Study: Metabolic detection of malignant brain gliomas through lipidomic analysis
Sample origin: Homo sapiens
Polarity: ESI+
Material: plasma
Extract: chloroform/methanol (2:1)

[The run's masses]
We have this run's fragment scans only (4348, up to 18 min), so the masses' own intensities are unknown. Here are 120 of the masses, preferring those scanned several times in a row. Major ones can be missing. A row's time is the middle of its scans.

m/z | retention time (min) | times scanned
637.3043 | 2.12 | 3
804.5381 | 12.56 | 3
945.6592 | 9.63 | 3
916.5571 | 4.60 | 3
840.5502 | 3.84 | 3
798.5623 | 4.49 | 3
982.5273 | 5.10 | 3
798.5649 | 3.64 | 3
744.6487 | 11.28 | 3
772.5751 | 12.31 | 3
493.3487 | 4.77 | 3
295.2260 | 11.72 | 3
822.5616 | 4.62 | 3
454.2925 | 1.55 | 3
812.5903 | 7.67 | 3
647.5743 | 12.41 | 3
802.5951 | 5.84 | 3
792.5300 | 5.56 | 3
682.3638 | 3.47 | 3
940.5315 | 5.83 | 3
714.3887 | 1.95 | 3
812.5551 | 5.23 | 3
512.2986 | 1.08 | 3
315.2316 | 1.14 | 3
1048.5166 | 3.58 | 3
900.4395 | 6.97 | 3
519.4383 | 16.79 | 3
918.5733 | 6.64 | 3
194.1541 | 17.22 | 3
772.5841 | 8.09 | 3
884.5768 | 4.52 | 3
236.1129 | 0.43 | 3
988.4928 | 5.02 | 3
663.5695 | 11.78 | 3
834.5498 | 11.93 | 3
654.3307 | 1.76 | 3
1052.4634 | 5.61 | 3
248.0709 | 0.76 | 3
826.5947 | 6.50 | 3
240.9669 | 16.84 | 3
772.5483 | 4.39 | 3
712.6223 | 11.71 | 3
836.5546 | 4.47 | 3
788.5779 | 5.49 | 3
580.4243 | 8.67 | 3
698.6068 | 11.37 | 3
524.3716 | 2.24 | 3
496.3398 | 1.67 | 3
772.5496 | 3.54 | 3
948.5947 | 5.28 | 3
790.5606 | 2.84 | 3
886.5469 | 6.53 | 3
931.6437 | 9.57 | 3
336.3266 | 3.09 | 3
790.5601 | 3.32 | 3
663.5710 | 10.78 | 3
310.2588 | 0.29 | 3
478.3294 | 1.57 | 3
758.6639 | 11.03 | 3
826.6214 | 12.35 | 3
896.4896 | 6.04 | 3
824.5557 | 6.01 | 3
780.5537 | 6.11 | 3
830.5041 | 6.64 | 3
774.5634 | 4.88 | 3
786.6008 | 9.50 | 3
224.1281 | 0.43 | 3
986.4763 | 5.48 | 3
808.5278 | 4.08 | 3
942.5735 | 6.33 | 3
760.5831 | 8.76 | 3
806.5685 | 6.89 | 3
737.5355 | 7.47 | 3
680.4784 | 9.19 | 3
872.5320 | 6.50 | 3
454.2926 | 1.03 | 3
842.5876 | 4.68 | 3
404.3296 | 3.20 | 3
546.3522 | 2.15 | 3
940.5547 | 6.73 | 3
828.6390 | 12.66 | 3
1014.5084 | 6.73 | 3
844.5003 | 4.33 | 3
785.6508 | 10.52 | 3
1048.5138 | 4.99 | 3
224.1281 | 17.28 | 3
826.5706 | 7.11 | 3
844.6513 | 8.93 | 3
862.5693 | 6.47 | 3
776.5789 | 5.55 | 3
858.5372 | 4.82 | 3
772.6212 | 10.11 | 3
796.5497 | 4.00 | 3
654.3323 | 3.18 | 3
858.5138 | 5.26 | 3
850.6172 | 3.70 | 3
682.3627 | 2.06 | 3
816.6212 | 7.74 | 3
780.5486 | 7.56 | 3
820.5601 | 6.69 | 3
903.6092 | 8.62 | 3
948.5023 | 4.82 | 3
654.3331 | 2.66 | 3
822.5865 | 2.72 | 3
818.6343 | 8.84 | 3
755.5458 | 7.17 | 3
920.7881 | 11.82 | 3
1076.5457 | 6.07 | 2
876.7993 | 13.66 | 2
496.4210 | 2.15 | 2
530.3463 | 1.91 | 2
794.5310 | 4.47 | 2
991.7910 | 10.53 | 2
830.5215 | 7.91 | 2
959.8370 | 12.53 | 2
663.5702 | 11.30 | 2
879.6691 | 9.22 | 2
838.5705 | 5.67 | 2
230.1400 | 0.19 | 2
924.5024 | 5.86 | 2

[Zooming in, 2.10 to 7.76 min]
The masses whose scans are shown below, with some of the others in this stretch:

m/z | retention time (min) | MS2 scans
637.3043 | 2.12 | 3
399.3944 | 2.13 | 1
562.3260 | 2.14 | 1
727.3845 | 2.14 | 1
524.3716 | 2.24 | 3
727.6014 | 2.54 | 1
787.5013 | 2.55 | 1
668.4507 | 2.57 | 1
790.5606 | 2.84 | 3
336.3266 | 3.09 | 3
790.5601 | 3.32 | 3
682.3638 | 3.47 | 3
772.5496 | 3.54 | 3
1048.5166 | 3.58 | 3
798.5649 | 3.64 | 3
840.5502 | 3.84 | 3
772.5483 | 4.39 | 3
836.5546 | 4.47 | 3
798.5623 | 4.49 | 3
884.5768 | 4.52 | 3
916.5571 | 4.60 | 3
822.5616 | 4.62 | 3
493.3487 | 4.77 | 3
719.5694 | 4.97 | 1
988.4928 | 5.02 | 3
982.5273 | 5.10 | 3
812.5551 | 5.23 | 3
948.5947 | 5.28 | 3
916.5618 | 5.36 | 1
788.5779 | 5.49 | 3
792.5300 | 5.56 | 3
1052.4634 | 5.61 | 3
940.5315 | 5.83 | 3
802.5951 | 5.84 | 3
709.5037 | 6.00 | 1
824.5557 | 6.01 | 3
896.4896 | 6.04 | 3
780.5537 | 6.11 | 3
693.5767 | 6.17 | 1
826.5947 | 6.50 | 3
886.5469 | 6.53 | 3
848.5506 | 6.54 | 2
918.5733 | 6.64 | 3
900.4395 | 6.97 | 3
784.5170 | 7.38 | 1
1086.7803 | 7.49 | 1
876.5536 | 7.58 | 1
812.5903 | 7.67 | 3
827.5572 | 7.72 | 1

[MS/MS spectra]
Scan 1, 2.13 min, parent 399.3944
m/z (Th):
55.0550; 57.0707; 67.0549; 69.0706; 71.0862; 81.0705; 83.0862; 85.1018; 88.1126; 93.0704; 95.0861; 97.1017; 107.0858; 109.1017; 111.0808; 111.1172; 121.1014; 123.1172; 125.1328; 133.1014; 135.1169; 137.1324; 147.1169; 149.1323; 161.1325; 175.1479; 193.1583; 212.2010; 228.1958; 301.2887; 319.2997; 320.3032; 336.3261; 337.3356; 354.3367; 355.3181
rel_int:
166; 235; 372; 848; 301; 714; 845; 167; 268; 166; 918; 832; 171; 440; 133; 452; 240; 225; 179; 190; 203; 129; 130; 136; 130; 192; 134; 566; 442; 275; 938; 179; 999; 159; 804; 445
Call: Precursor loses C2H7N to 354.3367. Tentative composition C24H51N2O2+. This ion alone may not settle the call. Confidence 0.61.

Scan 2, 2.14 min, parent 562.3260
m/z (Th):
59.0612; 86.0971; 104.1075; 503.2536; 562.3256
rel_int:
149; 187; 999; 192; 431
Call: Precursor loses C3H9N to 503.2536. Peaks explained: 503.2536 C23H45KO7P+, 104.1075 C5H14NO+, 86.0971 C5H12N+. Tentatively the lipid LPC 18:0 (C26H54NO7P, [M+K]+). Confidence 0.56.

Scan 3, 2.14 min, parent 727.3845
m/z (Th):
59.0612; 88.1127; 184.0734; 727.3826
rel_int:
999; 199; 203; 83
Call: Tentative composition C36H61N2O9P2+. This ion alone may not settle the call. Confidence 0.71.

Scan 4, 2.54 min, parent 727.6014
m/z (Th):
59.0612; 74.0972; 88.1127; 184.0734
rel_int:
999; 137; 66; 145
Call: By mass alone: 88.1127 C5H14N+, 74.0972 C4H12N+, 59.0612 C2H7N2+.

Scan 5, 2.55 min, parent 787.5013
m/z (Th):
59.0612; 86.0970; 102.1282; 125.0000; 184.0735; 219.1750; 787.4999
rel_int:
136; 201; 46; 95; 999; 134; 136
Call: By mass alone: 86.0970 C5H12N+, 59.0612 C2H7N2+.

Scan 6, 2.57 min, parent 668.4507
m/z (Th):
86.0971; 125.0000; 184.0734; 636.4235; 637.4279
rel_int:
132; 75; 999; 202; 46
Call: Fragment formulas: 636.4235 C32H63NO9P+, 125.0000 C2H6O4P+, 86.0971 C5H12N+. Ion C33H67NO10P+, likely [M+H]+ of C33H66NO10P; structure open. Confidence 0.87. Class: Glycerophospholipids.
Chance of each structure for C33H66NO10P [M+H]+:
  7% CCCCCCCCCCCCCCCCCC(=O)OCC(COP(=O)([O-])OCC[N+](C)(C)C)OC(=O)CCCC(OC)OC (in silico)
  93% something else

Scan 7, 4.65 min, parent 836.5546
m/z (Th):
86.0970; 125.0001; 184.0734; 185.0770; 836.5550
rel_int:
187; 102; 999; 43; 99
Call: Tentative composition C50H79NO7P+. This ion alone may not settle the call. Confidence 0.52.

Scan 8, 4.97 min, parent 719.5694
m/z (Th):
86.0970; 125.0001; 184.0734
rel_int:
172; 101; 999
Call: Assigned product ions: 125.0001 C2H6O4P+, 86.0970 C5H12N+. Ion C39H80N2O7P+, likely [M+H]+ of C39H79N2O7P; structure open. Confidence 0.87.

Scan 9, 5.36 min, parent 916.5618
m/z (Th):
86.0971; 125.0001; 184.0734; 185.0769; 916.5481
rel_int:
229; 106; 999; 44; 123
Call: Tentative composition C49H84NNaO11P+. This ion alone may not settle the call. Confidence 0.68.

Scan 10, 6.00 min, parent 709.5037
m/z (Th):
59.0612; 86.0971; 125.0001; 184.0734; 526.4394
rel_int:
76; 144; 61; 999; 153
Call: By mass alone: 86.0971 C5H12N+, 59.0612 C2H7N2+.

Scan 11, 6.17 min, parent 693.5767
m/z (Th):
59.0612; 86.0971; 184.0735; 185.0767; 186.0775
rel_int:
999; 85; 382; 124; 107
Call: By mass alone: 86.0971 C5H12N+, 59.0612 C2H7N2+.

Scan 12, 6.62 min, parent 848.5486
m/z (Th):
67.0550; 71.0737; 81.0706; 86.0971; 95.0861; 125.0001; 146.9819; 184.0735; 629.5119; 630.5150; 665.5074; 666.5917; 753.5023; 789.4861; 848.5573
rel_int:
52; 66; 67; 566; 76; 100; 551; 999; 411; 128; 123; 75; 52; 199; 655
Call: By mass alone: 95.0861 C7H11+, 86.0971 C5H12N+, 81.0706 C6H9+, 67.0550 C5H7+.

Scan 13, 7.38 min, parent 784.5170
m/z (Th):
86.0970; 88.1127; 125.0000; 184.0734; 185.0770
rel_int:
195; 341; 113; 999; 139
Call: By mass alone: 88.1127 C5H14N+, 86.0970 C5H12N+.

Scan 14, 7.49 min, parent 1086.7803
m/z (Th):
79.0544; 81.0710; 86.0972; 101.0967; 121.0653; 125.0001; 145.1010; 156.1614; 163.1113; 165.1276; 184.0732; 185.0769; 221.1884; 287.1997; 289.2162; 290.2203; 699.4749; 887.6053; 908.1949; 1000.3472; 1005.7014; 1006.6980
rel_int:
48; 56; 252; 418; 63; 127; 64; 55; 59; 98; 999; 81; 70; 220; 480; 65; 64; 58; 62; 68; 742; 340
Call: By mass alone: 86.0972 C5H12N+, 81.0710 C6H9+.

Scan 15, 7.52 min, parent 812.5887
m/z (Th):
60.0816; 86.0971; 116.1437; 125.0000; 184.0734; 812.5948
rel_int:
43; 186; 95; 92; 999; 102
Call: By mass alone: 116.1437 C7H18N+, 86.0971 C5H12N+.

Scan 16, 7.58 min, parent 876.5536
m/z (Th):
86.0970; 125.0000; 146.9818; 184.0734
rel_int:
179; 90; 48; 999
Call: Tentative composition C43H84NNaO13P+. This ion alone may not settle the call. Confidence 0.82.

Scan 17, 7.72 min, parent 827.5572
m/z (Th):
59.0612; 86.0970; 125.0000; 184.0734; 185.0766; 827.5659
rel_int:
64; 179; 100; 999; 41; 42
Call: By mass alone: 86.0970 C5H12N+, 59.0612 C2H7N2+.

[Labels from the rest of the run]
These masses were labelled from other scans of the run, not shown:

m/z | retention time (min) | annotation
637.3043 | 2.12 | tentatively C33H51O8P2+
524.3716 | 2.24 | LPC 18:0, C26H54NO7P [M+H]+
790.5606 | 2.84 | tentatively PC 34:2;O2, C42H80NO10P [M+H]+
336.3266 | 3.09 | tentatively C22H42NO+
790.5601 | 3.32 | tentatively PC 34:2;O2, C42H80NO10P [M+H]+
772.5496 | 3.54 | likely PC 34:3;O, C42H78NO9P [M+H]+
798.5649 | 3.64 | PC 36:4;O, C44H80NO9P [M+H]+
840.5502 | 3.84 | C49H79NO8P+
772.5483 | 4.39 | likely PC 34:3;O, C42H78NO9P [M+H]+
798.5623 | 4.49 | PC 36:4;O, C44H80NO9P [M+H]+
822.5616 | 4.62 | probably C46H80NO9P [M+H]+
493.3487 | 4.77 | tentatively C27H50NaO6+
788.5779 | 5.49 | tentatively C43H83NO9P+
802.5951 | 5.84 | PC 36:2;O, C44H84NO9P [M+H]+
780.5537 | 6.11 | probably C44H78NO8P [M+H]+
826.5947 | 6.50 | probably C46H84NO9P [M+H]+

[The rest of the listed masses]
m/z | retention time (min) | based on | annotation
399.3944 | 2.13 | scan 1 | tentatively C24H51N2O2+
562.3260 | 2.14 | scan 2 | tentatively LPC 18:0, C26H54NO7P [M+K]+
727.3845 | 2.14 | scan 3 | tentatively C36H61N2O9P2+
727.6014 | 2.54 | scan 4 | unassigned
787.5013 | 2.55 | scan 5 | unassigned
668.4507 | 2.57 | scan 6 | probably C33H66NO10P [M+H]+
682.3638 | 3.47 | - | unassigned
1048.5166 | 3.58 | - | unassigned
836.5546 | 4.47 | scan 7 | tentatively C50H79NO7P+
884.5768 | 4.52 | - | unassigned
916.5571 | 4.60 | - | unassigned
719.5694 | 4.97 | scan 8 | probably C39H79N2O7P [M+H]+
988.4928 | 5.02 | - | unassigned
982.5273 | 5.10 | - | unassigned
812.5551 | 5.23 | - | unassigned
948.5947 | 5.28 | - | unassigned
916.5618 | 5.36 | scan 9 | tentatively C49H84NNaO11P+
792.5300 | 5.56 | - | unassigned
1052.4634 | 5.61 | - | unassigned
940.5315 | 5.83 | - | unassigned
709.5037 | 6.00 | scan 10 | unassigned
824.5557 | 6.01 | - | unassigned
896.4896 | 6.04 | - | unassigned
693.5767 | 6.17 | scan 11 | unassigned
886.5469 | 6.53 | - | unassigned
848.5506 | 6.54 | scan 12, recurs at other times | unassigned (perhaps background, or a peak's tail)
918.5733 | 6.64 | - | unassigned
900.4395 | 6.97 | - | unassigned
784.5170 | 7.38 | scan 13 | unassigned
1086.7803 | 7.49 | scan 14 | unassigned
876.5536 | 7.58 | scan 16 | tentatively C43H84NNaO13P+
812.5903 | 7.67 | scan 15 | unassigned
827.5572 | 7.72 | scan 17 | unassigned